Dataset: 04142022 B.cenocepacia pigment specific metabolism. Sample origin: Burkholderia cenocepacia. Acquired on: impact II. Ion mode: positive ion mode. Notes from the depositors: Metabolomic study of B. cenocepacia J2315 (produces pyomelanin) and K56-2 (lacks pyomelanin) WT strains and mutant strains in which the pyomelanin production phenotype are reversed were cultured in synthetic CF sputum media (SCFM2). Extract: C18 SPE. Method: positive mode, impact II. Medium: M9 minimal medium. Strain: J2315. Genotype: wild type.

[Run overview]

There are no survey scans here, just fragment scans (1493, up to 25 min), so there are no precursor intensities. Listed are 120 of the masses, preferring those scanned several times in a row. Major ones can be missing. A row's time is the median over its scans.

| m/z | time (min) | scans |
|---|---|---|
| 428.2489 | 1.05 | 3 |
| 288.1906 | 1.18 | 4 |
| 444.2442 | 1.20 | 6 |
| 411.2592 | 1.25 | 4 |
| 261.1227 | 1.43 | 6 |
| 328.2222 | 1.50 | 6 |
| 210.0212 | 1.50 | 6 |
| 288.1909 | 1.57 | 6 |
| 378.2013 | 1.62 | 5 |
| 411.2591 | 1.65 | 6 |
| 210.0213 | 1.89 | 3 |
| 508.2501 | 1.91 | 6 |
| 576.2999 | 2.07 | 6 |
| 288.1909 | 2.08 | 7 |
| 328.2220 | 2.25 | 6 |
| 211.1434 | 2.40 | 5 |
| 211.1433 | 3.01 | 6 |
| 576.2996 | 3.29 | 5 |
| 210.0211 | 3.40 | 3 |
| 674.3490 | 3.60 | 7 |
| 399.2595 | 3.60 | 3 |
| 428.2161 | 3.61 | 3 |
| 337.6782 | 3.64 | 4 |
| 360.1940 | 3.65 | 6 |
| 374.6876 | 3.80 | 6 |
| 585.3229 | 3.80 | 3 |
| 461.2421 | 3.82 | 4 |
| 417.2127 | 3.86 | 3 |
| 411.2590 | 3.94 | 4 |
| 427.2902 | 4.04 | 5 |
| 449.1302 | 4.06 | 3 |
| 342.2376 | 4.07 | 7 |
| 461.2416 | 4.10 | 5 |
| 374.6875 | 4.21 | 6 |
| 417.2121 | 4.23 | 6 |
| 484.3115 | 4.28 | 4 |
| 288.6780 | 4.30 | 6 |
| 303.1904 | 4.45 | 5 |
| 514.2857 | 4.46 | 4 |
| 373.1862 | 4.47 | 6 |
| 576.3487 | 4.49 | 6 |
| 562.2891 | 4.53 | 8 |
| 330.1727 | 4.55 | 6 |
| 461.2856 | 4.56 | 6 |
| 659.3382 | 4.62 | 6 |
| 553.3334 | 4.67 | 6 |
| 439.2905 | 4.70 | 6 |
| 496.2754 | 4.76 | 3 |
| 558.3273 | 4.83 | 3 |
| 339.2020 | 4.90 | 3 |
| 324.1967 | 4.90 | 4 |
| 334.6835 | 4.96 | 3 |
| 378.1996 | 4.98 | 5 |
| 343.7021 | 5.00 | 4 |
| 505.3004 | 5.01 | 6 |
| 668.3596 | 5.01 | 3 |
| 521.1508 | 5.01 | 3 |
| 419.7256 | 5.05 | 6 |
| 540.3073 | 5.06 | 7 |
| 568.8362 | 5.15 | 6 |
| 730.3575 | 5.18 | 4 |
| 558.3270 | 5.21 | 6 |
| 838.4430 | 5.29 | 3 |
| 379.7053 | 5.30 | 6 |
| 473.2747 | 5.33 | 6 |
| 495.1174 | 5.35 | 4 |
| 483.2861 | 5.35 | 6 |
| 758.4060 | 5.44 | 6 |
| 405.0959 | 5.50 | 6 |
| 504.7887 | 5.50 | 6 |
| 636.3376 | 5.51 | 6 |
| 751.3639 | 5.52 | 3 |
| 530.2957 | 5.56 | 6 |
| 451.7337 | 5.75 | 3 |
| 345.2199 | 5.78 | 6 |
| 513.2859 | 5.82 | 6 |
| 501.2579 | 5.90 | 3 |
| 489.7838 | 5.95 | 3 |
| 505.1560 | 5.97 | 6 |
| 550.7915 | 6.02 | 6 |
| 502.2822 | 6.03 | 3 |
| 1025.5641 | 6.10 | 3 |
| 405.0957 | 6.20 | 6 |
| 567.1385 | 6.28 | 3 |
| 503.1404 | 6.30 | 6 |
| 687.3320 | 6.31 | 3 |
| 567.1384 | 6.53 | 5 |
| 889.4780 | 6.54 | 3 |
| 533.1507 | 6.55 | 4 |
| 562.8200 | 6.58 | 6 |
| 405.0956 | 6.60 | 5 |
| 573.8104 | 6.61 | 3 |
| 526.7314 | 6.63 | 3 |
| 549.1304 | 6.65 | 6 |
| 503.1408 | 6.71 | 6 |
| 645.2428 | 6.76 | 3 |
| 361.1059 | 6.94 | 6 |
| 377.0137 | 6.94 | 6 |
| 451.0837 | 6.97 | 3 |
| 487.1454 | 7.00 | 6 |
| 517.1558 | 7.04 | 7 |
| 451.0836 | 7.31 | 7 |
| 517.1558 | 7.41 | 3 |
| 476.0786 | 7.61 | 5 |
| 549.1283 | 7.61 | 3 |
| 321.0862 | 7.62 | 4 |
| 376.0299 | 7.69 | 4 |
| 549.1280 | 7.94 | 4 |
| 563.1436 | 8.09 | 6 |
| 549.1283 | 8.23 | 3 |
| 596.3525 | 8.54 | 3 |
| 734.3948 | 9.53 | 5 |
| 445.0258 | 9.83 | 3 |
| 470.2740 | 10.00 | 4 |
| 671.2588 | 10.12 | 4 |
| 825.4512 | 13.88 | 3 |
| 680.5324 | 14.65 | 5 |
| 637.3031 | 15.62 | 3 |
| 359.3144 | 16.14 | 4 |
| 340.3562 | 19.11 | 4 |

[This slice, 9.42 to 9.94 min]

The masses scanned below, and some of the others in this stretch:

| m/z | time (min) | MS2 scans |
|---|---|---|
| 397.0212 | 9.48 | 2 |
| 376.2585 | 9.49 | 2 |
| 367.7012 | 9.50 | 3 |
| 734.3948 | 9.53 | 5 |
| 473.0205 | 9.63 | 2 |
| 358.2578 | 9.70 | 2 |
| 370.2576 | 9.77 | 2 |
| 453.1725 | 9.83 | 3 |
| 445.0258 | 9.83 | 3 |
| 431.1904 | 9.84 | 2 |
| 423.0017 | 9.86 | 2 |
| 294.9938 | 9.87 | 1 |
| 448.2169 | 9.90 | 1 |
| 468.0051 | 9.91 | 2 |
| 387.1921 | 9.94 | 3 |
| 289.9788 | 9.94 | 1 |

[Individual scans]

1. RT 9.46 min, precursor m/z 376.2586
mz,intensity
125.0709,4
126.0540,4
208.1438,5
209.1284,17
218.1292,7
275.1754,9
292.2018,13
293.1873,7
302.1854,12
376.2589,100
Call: Likely CC(C)(C)C(=O)Nc1cc(NC(=O)C(C)(C)C)cc(NC(=O)C(C)(C)C)c1 (C21H33N3O3, [M+H]+). Likely class: Benzene and substituted derivatives.
Ranked candidates for C21H33N3O3 [M+H]+:
- CC(C)(C)C(=O)Nc1cc(NC(=O)C(C)(C)C)cc(NC(=O)C(C)(C)C)c1 (70%)
- other (30%)
Annotated peaks:
- 376.2589 C21H34N3O3+ (precursor)
- 302.1854 C17H24N3O2+ (C4H10O lost)
- 293.1873 C19H23N3+•
- 292.2018 C16H26N3O2+ (*Nc1cc(NC(=O)C(C)(C)C)cc(NC(=O)C(C)(C)C)c1)
- 275.1754 C16H23N2O2+ (*c1cc(NC(=O)C(C)(C)C)cc(NC(=O)C(C)(C)C)c1)
- 218.1292 C14H18O2+•
- 209.1284 C11H17N2O2+
- 208.1438 C11H18N3O+
- 126.0540 C6H8NO2+
- 125.0709 C6H9N2O+

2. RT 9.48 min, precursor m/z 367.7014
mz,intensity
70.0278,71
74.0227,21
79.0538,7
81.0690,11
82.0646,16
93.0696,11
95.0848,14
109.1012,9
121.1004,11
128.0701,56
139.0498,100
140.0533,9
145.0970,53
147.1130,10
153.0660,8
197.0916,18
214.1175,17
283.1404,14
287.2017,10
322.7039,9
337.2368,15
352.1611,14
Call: By mass alone: 145.0970 C6H13N2O2+, 139.0498 C6H7N2O2+, 128.0701 C6H10NO2+, 121.1004 C9H13+, 109.1012 C8H13+, 95.0848 C7H11+, 93.0696 C7H9+, 82.0646 C5H8N+, 81.0690 C6H9+, 79.0538 C6H7+, 74.0227 C2H4NO2+, 70.0278 C3H4NO+. No confident formula. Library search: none.

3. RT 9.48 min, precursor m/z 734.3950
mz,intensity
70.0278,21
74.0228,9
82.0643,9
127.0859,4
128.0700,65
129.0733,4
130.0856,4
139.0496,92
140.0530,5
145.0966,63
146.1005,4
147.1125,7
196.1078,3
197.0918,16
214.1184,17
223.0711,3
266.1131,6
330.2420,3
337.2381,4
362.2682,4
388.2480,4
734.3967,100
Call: By mass alone: 147.1125 C6H15N2O2+, 145.0966 C6H13N2O2+, 139.0496 C6H7N2O2+, 128.0700 C6H10NO2+, 82.0643 C5H8N+, 74.0228 C2H4NO2+. No confident formula. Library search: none.

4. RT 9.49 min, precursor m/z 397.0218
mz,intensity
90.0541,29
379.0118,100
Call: Reads as metal adduct ion. A better scan would help confirm this.

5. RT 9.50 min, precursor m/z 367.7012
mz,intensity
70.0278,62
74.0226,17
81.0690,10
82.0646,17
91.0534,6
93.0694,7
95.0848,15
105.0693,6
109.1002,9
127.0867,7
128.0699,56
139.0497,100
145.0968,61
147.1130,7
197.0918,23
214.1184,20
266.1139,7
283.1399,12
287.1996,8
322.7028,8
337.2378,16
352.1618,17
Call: By mass alone: 145.0968 C6H13N2O2+, 139.0497 C6H7N2O2+, 128.0699 C6H10NO2+, 127.0867 C6H11N2O+, 109.1002 C8H13+, 105.0693 C8H9+, 95.0848 C7H11+, 93.0694 C7H9+, 91.0534 C7H7+, 82.0646 C5H8N+, 81.0690 C6H9+, 70.0278 C3H4NO+. No confident formula. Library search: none.

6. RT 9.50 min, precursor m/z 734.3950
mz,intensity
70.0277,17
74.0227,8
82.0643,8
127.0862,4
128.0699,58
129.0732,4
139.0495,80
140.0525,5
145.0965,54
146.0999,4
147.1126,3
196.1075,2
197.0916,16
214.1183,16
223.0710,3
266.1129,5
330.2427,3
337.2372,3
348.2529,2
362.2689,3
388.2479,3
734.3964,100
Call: By mass alone: 145.0965 C6H13N2O2+, 139.0495 C6H7N2O2+, 128.0699 C6H10NO2+, 82.0643 C5H8N+, 74.0227 C2H4NO2+. No confident formula. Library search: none.

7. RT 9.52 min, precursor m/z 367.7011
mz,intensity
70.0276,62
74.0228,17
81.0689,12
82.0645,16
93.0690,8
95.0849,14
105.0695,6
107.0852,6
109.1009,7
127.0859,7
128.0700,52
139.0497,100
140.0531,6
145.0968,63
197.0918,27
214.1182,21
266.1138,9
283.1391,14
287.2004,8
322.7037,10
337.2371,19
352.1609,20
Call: By mass alone: 145.0968 C6H13N2O2+, 139.0497 C6H7N2O2+, 128.0700 C6H10NO2+, 127.0859 C6H11N2O+, 109.1009 C8H13+, 107.0852 C8H11+, 105.0695 C8H9+, 95.0849 C7H11+, 93.0690 C7H9+, 82.0645 C5H8N+, 81.0689 C6H9+, 74.0228 C2H4NO2+. No confident formula. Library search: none.

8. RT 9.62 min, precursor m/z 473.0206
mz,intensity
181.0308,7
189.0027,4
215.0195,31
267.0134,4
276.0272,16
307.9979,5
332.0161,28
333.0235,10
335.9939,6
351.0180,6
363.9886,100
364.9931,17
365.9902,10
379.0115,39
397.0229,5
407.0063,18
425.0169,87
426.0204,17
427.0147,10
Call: Probably not a sample metabolite as such: iron adduct ion, FeC14H20NO12Na+.

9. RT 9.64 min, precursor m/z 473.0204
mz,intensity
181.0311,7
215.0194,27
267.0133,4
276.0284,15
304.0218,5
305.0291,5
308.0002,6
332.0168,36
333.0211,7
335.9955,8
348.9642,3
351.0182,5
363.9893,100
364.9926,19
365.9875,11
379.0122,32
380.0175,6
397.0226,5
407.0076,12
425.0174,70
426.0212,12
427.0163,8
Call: Probably not a sample metabolite as such: iron adduct ion, FeC14H20NO12Na+.

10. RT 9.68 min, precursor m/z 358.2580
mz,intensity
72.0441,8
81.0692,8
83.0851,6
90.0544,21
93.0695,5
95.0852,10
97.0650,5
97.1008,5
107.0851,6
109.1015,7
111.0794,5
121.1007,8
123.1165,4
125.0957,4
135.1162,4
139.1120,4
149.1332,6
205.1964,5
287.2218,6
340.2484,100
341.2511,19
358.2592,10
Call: Likely formula C19H35NO5 ([M+H]+, ion C19H36NO5+).

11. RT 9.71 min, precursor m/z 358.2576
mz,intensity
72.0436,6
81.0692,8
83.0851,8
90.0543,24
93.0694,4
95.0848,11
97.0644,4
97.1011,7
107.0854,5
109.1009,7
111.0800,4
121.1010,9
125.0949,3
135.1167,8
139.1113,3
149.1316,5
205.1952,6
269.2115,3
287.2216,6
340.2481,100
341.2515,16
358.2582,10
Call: Likely formula C19H35NO5 ([M+H]+, ion C19H36NO5+).
Ranked candidates for C19H35NO5 [M+H]+:
- O=C(O)CCCCCCCCCCCCCCC(=O)NCCC(=O)O (in silico) (17%)
- other (83%)
Annotated peaks:
- 358.2582 C19H36NO5+ (precursor)
- 340.2481 C19H34NO4+ (H2O lost)
- 287.2216 C16H31O4+ (C3H5NO lost)
- 205.1952 C15H25+
- 149.1316 C11H17+
- 135.1167 C10H15+
- 121.1010 C9H13+
- 109.1009 C8H13+
- 107.0854 C8H11+
- 97.1011 C7H13+
- 97.0644 C6H9O+
- 95.0848 C7H11+
- 93.0694 C7H9+
- 90.0543 C3H8NO2+
- 83.0851 C6H11+
- 81.0692 C6H9+
- 72.0436 C3H6NO+

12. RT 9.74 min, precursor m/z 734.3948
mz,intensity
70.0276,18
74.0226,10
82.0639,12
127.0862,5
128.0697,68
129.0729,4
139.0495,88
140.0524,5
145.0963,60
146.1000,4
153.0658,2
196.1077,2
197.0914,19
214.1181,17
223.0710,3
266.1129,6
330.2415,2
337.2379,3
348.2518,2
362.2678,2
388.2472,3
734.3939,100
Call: By mass alone: 145.0963 C6H13N2O2+, 139.0495 C6H7N2O2+, 127.0862 C6H11N2O+. No confident formula. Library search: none.

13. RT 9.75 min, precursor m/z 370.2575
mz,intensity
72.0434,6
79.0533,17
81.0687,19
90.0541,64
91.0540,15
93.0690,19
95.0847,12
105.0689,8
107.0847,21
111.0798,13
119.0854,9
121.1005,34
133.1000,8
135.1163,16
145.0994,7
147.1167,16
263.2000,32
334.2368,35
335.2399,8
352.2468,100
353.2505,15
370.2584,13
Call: The ion is C20H36NO5+.
Annotated peaks:
- 370.2584 C20H36NO5+ (precursor)
- 352.2468 C20H34NO4+ (H2O lost)
- 334.2368 C20H32NO3+ (2 H2O lost)
- 263.2000 C17H27O2+
- 147.1167 C11H15+
- 135.1163 C10H15+
- 133.1000 C10H13+
- 121.1005 C9H13+
- 119.0854 C9H11+
- 111.0798 C7H11O+
- 107.0847 C8H11+
- 105.0689 C8H9+
- 95.0847 C7H11+
- 93.0690 C7H9+
- 91.0540 C7H7+
- 90.0541 C3H8NO2+
- 81.0687 C6H9+
- 79.0533 C6H7+
- 72.0434 C3H6NO+

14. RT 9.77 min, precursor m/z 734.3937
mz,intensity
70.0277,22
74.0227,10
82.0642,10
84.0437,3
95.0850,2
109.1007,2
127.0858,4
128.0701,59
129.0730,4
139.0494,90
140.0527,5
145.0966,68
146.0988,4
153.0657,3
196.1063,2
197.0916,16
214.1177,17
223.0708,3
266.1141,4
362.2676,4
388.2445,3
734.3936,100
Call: By mass alone: 145.0966 C6H13N2O2+, 139.0494 C6H7N2O2+, 128.0701 C6H10NO2+, 82.0642 C5H8N+, 74.0227 C2H4NO2+. No confident formula. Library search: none.

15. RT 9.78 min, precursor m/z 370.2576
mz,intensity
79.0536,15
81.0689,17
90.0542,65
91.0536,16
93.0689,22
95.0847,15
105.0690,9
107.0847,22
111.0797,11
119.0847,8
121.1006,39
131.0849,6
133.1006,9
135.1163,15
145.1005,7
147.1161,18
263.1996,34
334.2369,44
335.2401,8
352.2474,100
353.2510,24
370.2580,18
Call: The ion is C20H36NO5+.
Annotated peaks:
- 370.2580 C20H36NO5+ (precursor)
- 352.2474 C20H34NO4+ (H2O lost)
- 334.2369 C20H32NO3+ (2 H2O lost)
- 263.1996 C17H27O2+
- 147.1161 C11H15+
- 145.1005 C11H13+
- 135.1163 C10H15+
- 133.1006 C10H13+
- 131.0849 C10H11+
- 121.1006 C9H13+
- 119.0847 C9H11+
- 111.0797 C7H11O+
- 107.0847 C8H11+
- 105.0690 C8H9+
- 95.0847 C7H11+
- 93.0689 C7H9+
- 91.0536 C7H7+
- 90.0542 C3H8NO2+
- 81.0689 C6H9+
- 79.0536 C6H7+

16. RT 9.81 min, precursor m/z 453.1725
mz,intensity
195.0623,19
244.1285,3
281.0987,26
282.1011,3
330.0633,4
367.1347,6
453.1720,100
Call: [M+Na]+ of C20H30O10; best candidate, uncertain: CC1CC(=O)OC(C)CC(=O)OC(C)CC(=O)OC(C)CC(=O)OC(C)CC(=O)O1. Likely class: Carboxylic acids and derivatives.
Ranked candidates for C20H30O10 [M+Na]+:
- CC1CC(=O)OC(C)CC(=O)OC(C)CC(=O)OC(C)CC(=O)OC(C)CC(=O)O1 (51%)
- CCC1OC(=O)C(CC)OC(=O)C(CC)OC(=O)C(CC)OC(=O)C(CC)OC1=O (4%)
- other (45%)
Annotated peaks:
- 453.1720 C20H30NaO10+ (precursor)
- 367.1347 C16H24NaO8+ (C4H6O2 lost)
- 281.0987 C12H18NaO6+
- 195.0623 C8H12NaO4+

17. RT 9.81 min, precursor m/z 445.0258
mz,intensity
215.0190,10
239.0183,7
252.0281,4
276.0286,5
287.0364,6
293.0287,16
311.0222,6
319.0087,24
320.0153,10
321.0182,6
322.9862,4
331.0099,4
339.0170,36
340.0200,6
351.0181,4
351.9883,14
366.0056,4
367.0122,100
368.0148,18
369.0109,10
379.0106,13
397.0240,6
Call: Ranked ion formulas (unconfirmed): C18H13N4O6S2+, score 0.33. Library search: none.

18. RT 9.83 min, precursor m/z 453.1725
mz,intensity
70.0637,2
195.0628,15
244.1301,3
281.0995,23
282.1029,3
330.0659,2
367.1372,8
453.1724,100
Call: [M+Na]+ of C20H30O10; best candidate, uncertain: CC1CC(=O)OC(C)CC(=O)OC(C)CC(=O)OC(C)CC(=O)OC(C)CC(=O)O1. Likely class: Carboxylic acids and derivatives.
Ranked candidates for C20H30O10 [M+Na]+:
- CC1CC(=O)OC(C)CC(=O)OC(C)CC(=O)OC(C)CC(=O)OC(C)CC(=O)O1 (51%)
- CCC1OC(=O)C(CC)OC(=O)C(CC)OC(=O)C(CC)OC(=O)C(CC)OC1=O (4%)
- other (45%)
Annotated peaks:
- 453.1724 C20H30NaO10+ (precursor)
- 367.1372 C18H23O8+
- 281.0995 C12H18NaO6+
- 195.0628 C8H12NaO4+

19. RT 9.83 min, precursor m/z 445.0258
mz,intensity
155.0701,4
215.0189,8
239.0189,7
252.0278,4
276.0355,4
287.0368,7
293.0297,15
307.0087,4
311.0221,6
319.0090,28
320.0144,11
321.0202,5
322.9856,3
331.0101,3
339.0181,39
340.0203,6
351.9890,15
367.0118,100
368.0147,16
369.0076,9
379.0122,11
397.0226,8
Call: Ranked ion formulas (unconfirmed): C18H13N4O6S2+, score 0.33. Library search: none.

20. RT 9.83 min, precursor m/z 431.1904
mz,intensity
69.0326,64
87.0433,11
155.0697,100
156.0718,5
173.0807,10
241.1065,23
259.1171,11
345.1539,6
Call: Comes out with scan 16, and together they fit one molecule, C20H30O10, as [M+Na]+ there and [M+H]+ here. [M+H]+ of C20H30O10; best candidate, uncertain: CC1CC(=O)OC(C)CC(=O)OC(C)CC(=O)OC(C)CC(=O)OC(C)CC(=O)O1. Likely class: Carboxylic acids and derivatives.
Ranked candidates for C20H30O10 [M+H]+:
- CC1CC(=O)OC(C)CC(=O)OC(C)CC(=O)OC(C)CC(=O)OC(C)CC(=O)O1 (56%)
- other (44%)
Annotated peaks:
- 345.1539 C16H25O8+ (C4H6O2 lost)
- 259.1171 C12H19O6+
- 241.1065 C12H17O5+
- 173.0807 C8H13O4+
- 155.0697 C8H11O3+
- 87.0433 C4H7O2+
- 69.0326 C4H5O+

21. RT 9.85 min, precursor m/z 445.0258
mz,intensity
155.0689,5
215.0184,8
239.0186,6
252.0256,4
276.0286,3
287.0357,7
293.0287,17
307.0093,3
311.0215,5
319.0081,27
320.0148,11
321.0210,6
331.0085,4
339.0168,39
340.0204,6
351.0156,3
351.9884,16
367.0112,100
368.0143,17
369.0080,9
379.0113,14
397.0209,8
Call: Ranked ion formulas (unconfirmed): C18H13N4O6S2+, score 0.17. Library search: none.

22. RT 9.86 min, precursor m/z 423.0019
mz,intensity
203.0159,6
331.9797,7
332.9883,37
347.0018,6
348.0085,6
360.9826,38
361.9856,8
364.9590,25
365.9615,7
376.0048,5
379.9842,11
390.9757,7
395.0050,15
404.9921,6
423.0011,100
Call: Likely formula C18H14O6S3 ([M+H]+, ion C18H15O6S3+).
Annotated peaks:
- 423.0011 C18H15O6S3+ (precursor)
- 395.0050 C17H15O5S3+ (CO lost)
- 390.9757 C17H11O5S3+ (CH4O lost)
- 379.9842 C16H12O5S3+•
- 376.0048 C17H12O6S2+•
- 364.9590 C15H9O5S3+ (C3H6O lost)
- 360.9826 C16H9O6S2+ (C2H6S lost)
- 347.0018 C16H11O5S2+ (C2H4OS lost)
- 332.9883 C15H9O5S2+ (C3H6OS lost)
- 331.9797 C15H8O5S2+•
- 203.0159 C11H7O2S+

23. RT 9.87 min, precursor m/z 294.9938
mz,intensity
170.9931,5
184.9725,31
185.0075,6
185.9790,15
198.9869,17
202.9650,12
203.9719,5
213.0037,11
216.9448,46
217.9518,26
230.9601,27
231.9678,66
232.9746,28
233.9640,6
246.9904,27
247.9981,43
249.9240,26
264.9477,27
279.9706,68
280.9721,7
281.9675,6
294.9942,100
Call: Reads as inorganic or metal-containing ion.

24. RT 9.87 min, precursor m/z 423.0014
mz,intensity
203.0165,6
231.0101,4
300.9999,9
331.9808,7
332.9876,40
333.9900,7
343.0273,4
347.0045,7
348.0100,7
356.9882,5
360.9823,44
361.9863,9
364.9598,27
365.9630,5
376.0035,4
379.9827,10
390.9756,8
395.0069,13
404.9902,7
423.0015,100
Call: Likely formula C18H14O6S3 ([M+H]+, ion C18H15O6S3+).
Annotated peaks:
- 423.0015 C18H15O6S3+ (precursor)
- 404.9902 C18H13O5S3+ (H2O lost)
- 395.0069 C17H15O5S3+ (CO lost)
- 390.9756 C17H11O5S3+ (CH4O lost)
- 379.9827 C16H12O5S3+•
- 364.9598 C15H9O5S3+ (C3H6O lost)
- 360.9823 C16H9O6S2+ (C2H6S lost)
- 356.9882 C17H9O5S2+
- 348.0100 C16H12O5S2+•
- 332.9876 C15H9O5S2+ (C3H6OS lost)
- 331.9808 C15H8O5S2+•
- 231.0101 C12H7O3S+

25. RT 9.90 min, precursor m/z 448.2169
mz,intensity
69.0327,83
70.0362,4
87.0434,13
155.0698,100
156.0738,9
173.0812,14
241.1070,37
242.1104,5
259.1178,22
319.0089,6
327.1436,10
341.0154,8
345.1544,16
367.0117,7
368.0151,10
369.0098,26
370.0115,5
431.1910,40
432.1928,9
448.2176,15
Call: Appears at about the same time as scan 16, and the two masses fit one molecule, C20H30O10, as [M+Na]+ there and [M+NH4]+ here. [M+NH4]+ of C20H30O10; best candidate, uncertain: CC1CC(=O)OC(C)CC(=O)OC(C)CC(=O)OC(C)CC(=O)OC(C)CC(=O)O1. Likely class: Carboxylic acids and derivatives.
Ranked candidates for C20H30O10 [M+NH4]+:
- CC1CC(=O)OC(C)CC(=O)OC(C)CC(=O)OC(C)CC(=O)OC(C)CC(=O)O1 (51%)
- other (49%)
Annotated peaks:
- 448.2176 C20H34NO10+ (precursor)
- 431.1910 C20H31O10+ (NH3 lost)
- 345.1544 C16H25O8+
- 327.1436 C16H23O7+
- 241.1070 C12H17O5+
- 155.0698 C8H11O3+
- 87.0434 C4H7O2+
- 69.0327 C4H5O+

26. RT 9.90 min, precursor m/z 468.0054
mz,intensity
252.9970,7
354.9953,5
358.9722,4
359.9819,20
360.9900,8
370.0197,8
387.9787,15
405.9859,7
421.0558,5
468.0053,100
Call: Ranked ion formulas (unconfirmed): C18H14NO10S2+, score 0.14. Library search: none.

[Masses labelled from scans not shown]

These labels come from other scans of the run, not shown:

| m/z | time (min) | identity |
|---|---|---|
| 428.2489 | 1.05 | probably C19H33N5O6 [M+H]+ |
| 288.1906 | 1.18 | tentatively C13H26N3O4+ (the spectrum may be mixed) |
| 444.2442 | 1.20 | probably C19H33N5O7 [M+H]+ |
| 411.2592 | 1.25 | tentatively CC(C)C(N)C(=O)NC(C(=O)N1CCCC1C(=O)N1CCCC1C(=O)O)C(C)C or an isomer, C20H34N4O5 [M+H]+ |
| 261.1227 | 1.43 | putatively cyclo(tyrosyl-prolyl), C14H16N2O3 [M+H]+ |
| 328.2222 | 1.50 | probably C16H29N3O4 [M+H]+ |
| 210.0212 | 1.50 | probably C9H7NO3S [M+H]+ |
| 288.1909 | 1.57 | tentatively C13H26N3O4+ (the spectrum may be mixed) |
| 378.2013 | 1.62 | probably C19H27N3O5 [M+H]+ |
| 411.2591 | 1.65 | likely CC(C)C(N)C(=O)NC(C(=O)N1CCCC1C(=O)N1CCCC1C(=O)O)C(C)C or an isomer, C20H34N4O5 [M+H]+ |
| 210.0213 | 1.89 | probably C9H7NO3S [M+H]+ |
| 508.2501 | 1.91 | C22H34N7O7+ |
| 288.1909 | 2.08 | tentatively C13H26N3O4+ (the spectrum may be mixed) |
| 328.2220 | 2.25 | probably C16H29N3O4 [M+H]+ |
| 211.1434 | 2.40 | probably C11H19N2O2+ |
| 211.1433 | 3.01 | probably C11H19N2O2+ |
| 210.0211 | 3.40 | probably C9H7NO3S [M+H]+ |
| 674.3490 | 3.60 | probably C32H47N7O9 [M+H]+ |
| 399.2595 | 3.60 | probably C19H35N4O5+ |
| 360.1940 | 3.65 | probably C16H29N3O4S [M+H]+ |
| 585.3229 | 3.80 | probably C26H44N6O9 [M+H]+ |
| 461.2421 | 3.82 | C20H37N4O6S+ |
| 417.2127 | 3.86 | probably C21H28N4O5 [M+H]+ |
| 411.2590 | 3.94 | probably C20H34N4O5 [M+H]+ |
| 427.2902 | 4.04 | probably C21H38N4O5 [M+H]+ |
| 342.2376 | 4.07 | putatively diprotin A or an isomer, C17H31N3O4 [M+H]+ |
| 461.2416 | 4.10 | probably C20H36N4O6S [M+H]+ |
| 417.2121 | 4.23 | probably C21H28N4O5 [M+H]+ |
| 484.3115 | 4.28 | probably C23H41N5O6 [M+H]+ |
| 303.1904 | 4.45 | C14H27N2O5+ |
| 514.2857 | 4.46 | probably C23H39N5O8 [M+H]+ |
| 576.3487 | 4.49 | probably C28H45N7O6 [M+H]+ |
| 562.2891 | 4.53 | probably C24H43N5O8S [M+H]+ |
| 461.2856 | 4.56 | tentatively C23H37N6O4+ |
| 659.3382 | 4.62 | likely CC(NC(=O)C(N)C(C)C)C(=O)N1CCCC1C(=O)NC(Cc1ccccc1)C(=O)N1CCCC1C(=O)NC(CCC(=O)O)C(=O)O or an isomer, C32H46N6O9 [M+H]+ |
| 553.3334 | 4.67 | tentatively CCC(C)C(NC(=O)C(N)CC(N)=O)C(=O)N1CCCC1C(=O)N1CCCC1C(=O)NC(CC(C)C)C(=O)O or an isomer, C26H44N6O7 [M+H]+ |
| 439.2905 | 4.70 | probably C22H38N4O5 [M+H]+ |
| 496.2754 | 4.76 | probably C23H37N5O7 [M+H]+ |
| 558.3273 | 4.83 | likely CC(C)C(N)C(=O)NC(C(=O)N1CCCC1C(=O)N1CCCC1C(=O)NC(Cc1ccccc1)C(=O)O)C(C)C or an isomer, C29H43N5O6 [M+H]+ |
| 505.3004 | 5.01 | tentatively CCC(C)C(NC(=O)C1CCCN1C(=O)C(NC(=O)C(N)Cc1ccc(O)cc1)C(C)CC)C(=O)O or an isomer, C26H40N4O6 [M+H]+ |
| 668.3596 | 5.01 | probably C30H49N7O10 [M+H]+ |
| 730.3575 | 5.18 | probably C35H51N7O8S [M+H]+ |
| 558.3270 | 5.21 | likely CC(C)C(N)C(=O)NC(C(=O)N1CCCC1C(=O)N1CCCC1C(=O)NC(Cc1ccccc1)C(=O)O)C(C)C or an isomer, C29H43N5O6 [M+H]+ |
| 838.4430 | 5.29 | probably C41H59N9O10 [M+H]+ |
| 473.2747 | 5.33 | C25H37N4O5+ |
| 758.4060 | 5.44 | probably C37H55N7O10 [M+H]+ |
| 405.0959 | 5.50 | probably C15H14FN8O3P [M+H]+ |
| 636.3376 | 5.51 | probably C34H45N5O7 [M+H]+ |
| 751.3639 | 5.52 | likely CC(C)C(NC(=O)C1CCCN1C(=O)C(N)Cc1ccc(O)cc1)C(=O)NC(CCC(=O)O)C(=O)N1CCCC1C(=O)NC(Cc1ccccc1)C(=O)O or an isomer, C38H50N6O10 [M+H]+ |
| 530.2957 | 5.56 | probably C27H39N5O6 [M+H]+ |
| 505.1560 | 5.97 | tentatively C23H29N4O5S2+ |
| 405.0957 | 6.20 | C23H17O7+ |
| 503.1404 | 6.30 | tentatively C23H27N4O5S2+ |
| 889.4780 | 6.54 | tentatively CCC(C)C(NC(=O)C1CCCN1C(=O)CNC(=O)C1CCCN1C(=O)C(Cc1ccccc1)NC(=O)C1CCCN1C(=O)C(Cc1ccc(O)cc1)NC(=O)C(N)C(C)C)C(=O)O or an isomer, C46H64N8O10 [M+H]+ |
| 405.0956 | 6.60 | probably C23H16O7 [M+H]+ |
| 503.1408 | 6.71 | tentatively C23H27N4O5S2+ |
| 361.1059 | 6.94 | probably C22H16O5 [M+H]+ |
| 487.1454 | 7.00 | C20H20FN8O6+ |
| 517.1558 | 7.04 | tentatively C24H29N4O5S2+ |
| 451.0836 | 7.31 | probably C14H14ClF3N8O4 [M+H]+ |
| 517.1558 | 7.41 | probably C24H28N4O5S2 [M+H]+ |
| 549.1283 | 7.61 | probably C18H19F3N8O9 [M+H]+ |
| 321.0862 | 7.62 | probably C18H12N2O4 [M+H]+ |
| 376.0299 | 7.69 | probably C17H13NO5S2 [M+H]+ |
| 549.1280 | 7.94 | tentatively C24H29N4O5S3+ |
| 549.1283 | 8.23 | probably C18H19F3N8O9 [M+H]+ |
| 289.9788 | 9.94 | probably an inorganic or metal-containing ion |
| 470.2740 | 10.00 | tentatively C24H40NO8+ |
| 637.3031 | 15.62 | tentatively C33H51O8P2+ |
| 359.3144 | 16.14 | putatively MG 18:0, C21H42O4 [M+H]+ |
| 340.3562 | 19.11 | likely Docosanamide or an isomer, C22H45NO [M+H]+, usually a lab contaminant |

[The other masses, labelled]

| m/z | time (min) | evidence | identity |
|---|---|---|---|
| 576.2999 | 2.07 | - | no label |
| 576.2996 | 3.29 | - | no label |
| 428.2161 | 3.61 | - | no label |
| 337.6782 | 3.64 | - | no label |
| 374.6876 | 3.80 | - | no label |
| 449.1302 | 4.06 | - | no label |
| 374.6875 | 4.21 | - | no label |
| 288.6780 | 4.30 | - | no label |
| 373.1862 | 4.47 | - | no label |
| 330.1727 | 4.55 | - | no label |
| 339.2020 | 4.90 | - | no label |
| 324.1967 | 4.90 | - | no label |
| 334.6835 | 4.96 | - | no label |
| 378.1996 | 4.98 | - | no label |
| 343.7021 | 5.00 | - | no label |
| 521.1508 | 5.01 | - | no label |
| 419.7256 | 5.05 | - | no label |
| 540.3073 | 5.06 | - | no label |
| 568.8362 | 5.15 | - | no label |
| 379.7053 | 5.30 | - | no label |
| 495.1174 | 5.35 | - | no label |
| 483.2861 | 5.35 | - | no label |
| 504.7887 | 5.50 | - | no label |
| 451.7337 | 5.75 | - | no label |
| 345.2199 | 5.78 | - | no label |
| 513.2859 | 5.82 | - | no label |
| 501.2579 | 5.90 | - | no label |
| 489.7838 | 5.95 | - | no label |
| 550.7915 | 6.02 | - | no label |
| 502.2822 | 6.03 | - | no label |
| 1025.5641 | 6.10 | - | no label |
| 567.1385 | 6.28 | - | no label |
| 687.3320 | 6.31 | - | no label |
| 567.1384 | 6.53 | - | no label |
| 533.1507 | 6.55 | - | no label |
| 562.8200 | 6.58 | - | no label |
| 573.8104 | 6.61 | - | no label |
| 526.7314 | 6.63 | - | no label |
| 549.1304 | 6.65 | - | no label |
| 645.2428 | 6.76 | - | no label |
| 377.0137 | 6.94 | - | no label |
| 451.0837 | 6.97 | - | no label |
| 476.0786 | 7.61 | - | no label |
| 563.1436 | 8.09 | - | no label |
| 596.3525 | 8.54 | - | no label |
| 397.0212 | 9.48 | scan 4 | probably a metal adduct ion |
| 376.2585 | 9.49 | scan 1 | likely CC(C)(C)C(=O)Nc1cc(NC(=O)C(C)(C)C)cc(NC(=O)C(C)(C)C)c1, C21H33N3O3 [M+H]+, usually a lab contaminant |
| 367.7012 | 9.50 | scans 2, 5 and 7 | no label |
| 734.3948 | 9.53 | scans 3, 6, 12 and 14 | no label |
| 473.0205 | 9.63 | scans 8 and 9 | probably an iron adduct ion |
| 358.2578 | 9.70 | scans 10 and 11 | probably C19H35NO5 [M+H]+ |
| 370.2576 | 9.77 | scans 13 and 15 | C20H36NO5+ |
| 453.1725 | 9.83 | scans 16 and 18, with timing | probably [M+Na]+ of the molecule that gives 431.1904 (C20H30O10), usually a lab contaminant |
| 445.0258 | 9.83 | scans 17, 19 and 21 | no label |
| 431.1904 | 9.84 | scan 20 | tentatively CC1CC(=O)OC(C)CC(=O)OC(C)CC(=O)OC(C)CC(=O)OC(C)CC(=O)O1, C20H30O10 [M+H]+, usually a lab contaminant |
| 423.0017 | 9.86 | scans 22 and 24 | probably C18H14O6S3 [M+H]+ |
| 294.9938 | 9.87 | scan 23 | probably an inorganic or metal-containing ion |
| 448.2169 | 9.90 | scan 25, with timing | probably [M+NH4]+ of the molecule that gives 431.1904 (C20H30O10), usually a lab contaminant |
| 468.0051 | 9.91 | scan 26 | no label |
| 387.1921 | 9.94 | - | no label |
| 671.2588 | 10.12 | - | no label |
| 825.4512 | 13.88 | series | likely an ethoxylated polymer, one of a series with steps of C2H4O |
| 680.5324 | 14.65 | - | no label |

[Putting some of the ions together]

- At 9.84 min, 3 masses probably come from one molecule, tentatively CC1CC(=O)OC(C)CC(=O)OC(C)CC(=O)OC(C)CC(=O)OC(C)CC(=O)O1 (C20H30O10), usually a lab contaminant: 431.1904 [M+H]+, 453.1725 [M+Na]+ and 448.2169 [M+NH4]+.